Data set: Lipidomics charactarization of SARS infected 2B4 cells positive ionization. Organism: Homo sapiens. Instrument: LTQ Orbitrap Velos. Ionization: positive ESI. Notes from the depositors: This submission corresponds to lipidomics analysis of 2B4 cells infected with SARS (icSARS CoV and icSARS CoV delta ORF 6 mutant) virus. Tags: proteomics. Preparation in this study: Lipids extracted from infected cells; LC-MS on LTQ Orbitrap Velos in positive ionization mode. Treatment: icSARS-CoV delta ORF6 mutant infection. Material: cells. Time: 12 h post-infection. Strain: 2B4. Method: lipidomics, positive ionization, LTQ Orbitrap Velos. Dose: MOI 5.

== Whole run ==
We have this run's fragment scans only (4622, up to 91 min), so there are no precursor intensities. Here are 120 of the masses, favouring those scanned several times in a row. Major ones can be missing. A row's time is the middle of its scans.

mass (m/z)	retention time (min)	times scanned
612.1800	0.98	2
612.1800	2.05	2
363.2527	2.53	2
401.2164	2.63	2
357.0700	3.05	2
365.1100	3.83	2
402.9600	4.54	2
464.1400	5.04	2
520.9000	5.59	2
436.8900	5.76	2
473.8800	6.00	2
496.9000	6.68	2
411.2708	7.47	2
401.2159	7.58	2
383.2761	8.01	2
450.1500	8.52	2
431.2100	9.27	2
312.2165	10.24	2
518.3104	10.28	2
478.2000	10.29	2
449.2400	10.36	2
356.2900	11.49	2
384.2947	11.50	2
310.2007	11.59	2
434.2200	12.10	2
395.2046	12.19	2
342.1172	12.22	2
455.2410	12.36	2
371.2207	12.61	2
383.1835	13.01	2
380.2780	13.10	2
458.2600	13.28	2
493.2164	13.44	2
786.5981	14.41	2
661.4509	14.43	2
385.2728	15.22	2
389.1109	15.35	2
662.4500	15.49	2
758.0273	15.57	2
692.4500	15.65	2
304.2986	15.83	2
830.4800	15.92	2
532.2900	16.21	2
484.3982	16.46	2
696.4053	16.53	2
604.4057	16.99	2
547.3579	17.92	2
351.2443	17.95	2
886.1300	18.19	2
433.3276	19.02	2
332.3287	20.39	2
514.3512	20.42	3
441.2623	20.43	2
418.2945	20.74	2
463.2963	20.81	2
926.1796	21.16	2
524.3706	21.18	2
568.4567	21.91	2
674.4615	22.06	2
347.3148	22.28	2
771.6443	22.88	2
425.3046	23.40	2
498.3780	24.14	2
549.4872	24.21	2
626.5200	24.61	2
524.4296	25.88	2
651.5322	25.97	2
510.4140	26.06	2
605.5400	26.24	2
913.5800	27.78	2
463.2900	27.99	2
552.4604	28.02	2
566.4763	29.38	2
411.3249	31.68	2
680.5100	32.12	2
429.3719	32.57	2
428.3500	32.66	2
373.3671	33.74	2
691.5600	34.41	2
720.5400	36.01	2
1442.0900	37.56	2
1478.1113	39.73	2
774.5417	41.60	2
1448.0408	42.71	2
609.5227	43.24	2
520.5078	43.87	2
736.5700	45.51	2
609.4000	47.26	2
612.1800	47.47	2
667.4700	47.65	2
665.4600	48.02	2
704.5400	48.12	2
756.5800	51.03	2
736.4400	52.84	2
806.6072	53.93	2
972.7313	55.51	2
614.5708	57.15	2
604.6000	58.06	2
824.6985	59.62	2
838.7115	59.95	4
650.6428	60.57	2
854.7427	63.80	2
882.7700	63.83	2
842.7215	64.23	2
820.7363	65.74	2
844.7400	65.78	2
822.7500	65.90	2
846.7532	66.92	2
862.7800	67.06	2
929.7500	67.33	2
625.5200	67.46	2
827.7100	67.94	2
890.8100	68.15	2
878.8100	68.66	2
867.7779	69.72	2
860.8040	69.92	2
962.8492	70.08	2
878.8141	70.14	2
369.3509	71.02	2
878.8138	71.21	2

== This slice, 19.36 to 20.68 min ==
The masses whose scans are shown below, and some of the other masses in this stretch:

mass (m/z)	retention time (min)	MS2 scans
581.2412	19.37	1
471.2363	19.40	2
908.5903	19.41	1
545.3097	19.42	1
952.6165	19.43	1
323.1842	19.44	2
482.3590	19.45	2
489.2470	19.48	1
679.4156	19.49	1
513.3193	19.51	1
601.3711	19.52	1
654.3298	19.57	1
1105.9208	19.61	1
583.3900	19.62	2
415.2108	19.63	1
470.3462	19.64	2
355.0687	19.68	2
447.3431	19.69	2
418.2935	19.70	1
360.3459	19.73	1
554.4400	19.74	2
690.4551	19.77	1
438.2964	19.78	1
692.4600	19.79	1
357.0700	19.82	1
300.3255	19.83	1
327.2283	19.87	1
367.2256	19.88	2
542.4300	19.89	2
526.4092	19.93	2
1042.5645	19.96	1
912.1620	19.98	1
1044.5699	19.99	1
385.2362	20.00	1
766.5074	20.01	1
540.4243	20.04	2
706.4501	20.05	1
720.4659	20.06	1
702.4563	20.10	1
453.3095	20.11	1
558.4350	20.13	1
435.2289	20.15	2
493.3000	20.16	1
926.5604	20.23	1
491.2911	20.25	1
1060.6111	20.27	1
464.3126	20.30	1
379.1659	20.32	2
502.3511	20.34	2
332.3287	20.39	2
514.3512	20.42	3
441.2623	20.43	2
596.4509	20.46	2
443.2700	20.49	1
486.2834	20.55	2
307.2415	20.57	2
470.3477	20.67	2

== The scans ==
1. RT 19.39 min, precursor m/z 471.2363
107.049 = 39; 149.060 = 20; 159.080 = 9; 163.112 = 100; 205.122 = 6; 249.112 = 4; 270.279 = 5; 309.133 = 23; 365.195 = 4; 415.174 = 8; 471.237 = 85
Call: C27H35O7+; most likely C27H34O7 as [M+H]+. No structure assigned.
Structure candidates for C27H34O7 [M+H]+, most likely first: CC(C)(C)c1cc(CCC(=O)OCC2(COC(=O)CCc3ccc(O)cc3)COC2)ccc1O (in silico), p=0.17 | something else, p=0.83
Peaks: 107.049 = C7H7O+ | 149.060 = C9H9O2+ | 159.080 = C11H11O+ | 163.112 = C11H15O+ | 205.122 = C13H17O2+ | 309.133 = C16H21O6+ | 415.174 = C23H27O7+ loss of C4H8 | 471.237 = precursor

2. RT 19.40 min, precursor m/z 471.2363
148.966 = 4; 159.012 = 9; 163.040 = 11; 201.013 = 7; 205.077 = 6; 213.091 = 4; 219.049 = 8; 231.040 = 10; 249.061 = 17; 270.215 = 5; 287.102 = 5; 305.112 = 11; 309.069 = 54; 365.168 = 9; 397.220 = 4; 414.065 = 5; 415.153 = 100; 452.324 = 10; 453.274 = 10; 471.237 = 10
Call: The ion is C27H35O7+. A better scan would help confirm this. Much of the strong signal is not assigned to this ion.

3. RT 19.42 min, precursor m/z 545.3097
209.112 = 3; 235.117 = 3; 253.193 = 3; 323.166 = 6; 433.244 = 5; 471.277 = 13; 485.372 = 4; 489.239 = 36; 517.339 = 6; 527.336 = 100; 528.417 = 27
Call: Ion formula probably C31H45O8+. This ion alone may not settle the call. Much of the strong signal is not assigned to this ion.

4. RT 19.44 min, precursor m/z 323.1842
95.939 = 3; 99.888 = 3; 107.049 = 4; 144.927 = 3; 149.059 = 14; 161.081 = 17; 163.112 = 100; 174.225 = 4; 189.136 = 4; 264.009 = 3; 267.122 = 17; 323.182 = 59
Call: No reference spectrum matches. Ranked ion formulas (unconfirmed): C18H27O5+, score 0.67. The first would be C18H26O5 as [M+H]+. If C18H27O5+: fragments: 267.122 C14H19O5+, 163.112 C11H15O+, 161.081 C7H13O4+, 149.059 C9H9O2+, 107.049 C7H7O+. Losses from the precursor: C4H8 to 267.122.

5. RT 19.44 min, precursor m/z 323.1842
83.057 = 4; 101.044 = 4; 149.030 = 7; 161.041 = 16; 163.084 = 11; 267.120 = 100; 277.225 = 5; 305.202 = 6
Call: Ion formula probably C18H27O5+. A better scan would help confirm this. Much of the strong signal is not assigned to this ion.

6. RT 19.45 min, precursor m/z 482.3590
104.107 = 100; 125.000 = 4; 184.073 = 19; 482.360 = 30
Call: Likely the lipid LPC O-16:0 (C24H52NO6P, [M+H]+).
Peaks: 104.107 = C5H14NO+ | 184.073 = C5H15NO4P+ | 482.360 = precursor

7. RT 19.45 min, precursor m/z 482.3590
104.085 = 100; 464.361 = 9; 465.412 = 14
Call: The ion is C24H53NO6P+. A better scan would help confirm this. Much of the strong signal is not assigned to this ion.

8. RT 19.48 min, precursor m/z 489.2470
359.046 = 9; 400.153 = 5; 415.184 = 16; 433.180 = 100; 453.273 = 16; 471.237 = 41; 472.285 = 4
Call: Ion formula probably C27H37O8+. This ion alone may not settle the call. Much of the strong signal is not assigned to this ion.

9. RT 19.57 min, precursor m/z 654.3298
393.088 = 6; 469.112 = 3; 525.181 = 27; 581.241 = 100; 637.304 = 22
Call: Ion formula probably C33H54NO8P2+.
Structure candidates for C33H50O8P2 [M+NH4]+, most likely first: CC(C)(C)c1ccc(OP2(=O)OCC3(CO2)COP(=O)(Oc2ccc(C(C)(C)C)cc2C(C)(C)C)OC3)c(C(C)(C)C)c1, p=0.33 | something else, p=0.67
Peaks: 525.181 = C25H35O8P2+ | 581.241 = C29H43O8P2+ loss of C4H11N | 637.304 = C33H51O8P2+ loss of NH3

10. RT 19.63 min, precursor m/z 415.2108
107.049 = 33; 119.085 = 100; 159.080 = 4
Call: The ion is C24H31O6+.
Peaks: 107.049 = C7H7O+ | 119.085 = C9H11+

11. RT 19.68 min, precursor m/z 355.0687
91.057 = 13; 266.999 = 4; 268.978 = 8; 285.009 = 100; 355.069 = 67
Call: Likely siloxane background ion.

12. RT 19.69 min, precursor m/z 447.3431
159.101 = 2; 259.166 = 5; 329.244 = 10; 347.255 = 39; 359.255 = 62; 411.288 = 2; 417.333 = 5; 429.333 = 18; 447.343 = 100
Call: Ion formula probably C26H48NaO4+. A better scan would help confirm this.
Peaks: 259.166 = C15H24NaO2+ | 329.244 = C20H34NaO2+ | 347.255 = C20H36NaO3+ | 359.255 = C21H36NaO3+ loss of C5H12O | 417.333 = C25H46NaO3+ loss of CH2O | 429.333 = C26H46NaO3+ loss of H2O | 447.343 = precursor

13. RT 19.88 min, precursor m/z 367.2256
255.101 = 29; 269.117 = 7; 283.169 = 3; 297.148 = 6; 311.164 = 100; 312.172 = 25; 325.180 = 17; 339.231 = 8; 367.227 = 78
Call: Ion formula probably C24H31O3+. This ion alone may not settle the call.
Peaks: 255.101 = C16H15O3+ | 269.117 = C17H17O3+ loss of C7H14 | 297.148 = C19H21O3+ loss of C5H10 | 311.164 = C20H23O3+ loss of C4H8 | 312.172 = C20H24O3+• | 325.180 = C21H25O3+ loss of C3H6 | 339.231 = C23H31O2+ loss of CO | 367.227 = precursor

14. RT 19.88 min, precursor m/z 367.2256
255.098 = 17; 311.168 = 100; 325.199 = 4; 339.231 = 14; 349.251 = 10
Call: Ion formula probably C24H31O3+. This ion alone may not settle the call. Much of the strong signal is not assigned to this ion.

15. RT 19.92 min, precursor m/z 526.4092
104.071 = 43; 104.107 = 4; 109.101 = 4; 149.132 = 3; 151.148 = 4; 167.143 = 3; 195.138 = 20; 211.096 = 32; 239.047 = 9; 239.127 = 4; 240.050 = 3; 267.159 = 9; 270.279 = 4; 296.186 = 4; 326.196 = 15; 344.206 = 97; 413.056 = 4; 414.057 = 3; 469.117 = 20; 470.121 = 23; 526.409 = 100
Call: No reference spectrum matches. Ranked ion formulas (unconfirmed): C30H56NO6+, score 0.88. The first would be C30H55NO6 as [M+H]+. If C30H56NO6+: assigned product ions: 344.206 C17H30NO6+, 326.196 C17H28NO5+, 270.279 C17H36NO+, 267.159 C15H23O4+, 211.096 C11H15O4+, 195.138 C12H19O2+, 109.101 C8H13+, 104.071 C4H10NO2+.

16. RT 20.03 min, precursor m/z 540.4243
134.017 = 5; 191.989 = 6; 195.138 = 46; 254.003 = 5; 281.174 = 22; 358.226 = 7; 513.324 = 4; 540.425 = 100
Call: Ion formula probably C31H58NO6+. A better scan would help confirm this.
Peaks: 195.138 = C12H19O2+ | 281.174 = C16H25O4+ | 540.425 = precursor

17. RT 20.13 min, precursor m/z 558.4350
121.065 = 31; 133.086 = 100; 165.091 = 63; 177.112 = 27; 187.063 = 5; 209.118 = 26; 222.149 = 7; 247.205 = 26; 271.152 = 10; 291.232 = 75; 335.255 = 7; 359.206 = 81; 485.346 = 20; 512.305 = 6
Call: C31H60NO7+; most likely C31H56O7 as [M+NH4]+. No structure assigned.
Peaks: 121.065 = C8H9O+ | 165.091 = C10H13O2+ | 209.118 = C12H17O3+ | 222.149 = C13H20NO2+ | 247.205 = C17H27O+ | 271.152 = C14H23O5+ | 291.232 = C19H31O2+ | 359.206 = C18H31O7+ | 485.346 = C27H49O7+ loss of C4H11N

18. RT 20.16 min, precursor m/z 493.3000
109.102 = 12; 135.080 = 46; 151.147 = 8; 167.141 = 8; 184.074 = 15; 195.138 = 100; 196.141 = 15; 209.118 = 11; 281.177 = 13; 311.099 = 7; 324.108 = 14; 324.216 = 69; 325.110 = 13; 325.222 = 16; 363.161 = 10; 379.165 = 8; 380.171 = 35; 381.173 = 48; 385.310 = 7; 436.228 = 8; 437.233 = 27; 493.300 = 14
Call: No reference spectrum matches. Formula: undetermined. Small ions: 135.080 C9H11O+, 109.102 C8H13+.

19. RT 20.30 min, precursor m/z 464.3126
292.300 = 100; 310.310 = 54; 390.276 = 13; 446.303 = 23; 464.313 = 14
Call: Lipid LPE O-18:2 (C23H46NO6P, [M+H]+); chains and positions are not fixed.
Peaks: 292.300 = C20H38N+ | 310.310 = C20H40NO+ | 390.276 = C20H41NO4P+ loss of C3H6O2 | 446.303 = C23H45NO5P+ loss of H2O | 464.313 = precursor

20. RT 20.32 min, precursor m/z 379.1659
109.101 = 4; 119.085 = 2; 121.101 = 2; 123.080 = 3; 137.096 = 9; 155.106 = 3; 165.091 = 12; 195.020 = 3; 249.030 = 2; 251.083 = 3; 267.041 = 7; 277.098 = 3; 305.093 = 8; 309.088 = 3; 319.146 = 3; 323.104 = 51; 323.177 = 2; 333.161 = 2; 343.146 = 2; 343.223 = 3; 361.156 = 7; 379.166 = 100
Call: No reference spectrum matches. Ranked ion formulas (unconfirmed): C20H28O5P+, score 0.28. Losses from the precursor: H2O to 361.156, C4H8 to 323.104. Small ions: 155.106 C9H15O2+, 137.096 C9H13O+, 123.080 C8H11O+, 109.101 C8H13+.

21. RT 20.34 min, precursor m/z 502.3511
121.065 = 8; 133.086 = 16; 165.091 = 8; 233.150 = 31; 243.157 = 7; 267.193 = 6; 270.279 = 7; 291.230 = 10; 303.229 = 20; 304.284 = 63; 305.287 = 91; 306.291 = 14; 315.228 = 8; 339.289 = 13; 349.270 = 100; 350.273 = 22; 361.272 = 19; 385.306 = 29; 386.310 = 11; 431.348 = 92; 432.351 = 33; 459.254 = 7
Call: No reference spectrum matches. Formula: undetermined. Small ions: 133.086 C6H13O3+, 121.065 C8H9O+. Often a marker: 133.086 (polyethylene glycol unit); isomers are possible.

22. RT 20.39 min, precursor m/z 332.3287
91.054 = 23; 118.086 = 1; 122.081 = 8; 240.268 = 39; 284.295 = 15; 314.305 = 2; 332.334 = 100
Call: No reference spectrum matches. Formula: undetermined. Small ions: 122.081 C4H12NO3+, 91.054 C7H7+. Often a marker: 91.054 (benzyl or tropylium); isomers are possible.

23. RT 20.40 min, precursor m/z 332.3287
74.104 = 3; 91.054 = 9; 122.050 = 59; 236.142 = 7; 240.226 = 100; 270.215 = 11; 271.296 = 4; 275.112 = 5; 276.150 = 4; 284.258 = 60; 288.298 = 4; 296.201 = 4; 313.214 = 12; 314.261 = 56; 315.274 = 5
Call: The ion is C23H42N+. A better scan would help confirm this. Much of the strong signal is not assigned to this ion.

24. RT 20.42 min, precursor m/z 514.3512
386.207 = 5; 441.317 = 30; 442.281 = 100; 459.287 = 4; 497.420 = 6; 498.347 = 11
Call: Ion formula probably C31H48NO5+. A better scan would help confirm this. Much of the strong signal is not assigned to this ion.

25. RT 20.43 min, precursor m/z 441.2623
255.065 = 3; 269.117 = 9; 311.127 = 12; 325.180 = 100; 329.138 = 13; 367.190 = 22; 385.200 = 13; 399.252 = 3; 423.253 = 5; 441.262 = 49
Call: The ion is C27H37O5+.
Peaks: 269.117 = C17H17O3+ | 311.127 = C19H19O4+ | 325.180 = C21H25O3+ | 329.138 = C19H21O5+ | 367.190 = C23H27O4+ loss of C4H10O | 385.200 = C23H29O5+ loss of C4H8 | 423.253 = C27H35O4+ loss of H2O | 441.262 = precursor

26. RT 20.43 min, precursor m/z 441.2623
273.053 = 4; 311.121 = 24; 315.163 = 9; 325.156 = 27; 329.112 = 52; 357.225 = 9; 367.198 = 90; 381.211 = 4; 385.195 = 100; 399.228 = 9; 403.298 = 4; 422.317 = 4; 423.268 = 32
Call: The ion is C27H37O5+. A better scan would help confirm this. Much of the strong signal is not assigned to this ion.

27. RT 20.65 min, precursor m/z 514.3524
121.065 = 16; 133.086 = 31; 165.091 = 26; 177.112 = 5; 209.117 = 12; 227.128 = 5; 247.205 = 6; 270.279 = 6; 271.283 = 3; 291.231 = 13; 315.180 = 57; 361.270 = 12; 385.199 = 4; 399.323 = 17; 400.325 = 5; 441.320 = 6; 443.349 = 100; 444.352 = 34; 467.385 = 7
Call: C31H48NO5+; most likely C31H44O5 as [M+NH4]+. No structure assigned.

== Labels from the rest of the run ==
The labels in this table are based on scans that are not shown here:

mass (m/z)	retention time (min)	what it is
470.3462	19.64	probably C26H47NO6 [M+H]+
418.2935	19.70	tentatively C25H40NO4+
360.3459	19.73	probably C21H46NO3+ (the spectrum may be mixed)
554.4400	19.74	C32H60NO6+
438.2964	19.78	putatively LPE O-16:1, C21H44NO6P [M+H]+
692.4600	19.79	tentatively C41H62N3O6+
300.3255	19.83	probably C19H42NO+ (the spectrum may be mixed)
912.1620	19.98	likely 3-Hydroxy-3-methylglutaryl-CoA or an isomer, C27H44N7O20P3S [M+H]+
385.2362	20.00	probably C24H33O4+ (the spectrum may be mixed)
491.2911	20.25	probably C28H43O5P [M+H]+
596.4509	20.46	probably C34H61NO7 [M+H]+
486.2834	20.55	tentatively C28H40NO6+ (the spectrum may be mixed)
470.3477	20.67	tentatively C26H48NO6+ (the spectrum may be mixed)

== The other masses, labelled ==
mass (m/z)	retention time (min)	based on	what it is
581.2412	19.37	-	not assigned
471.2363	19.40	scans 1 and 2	probably C27H34O7 [M+H]+
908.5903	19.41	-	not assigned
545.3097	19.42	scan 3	tentatively C31H45O8+ (the spectrum may be mixed)
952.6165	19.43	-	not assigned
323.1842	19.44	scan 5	tentatively C18H27O5+ (the spectrum may be mixed)
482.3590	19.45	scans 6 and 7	likely LPC O-16:0, C24H52NO6P [M+H]+
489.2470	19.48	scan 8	tentatively C27H37O8+ (the spectrum may be mixed)
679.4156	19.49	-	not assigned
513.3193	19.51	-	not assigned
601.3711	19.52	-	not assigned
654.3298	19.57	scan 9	tentatively C33H54NO8P2+
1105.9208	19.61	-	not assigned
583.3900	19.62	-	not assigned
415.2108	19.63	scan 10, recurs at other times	C24H31O6+ (perhaps background, or a peak's tail)
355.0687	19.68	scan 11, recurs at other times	probably a siloxane background ion (perhaps background, or a peak's tail)
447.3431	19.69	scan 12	tentatively C26H48NaO4+
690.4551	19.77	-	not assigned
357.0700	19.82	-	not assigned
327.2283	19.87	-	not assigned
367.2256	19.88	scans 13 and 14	tentatively C24H31O3+
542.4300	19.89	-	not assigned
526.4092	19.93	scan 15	not assigned
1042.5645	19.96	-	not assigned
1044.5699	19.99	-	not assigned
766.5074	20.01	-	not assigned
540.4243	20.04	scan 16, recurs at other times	tentatively C31H58NO6+ (perhaps background, or a peak's tail)
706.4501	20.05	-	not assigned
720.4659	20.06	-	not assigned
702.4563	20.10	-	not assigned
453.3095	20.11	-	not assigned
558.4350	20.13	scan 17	probably C31H56O7 [M+NH4]+
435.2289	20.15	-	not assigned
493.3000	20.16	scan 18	not assigned
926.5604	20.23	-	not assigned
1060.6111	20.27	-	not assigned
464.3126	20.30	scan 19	LPE O-18:2, C23H46NO6P [M+H]+
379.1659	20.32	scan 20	not assigned
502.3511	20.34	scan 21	not assigned
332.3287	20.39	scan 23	probably C23H42N+ (the spectrum may be mixed)
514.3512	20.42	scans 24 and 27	probably C31H44O5 [M+NH4]+
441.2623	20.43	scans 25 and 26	C27H37O5+
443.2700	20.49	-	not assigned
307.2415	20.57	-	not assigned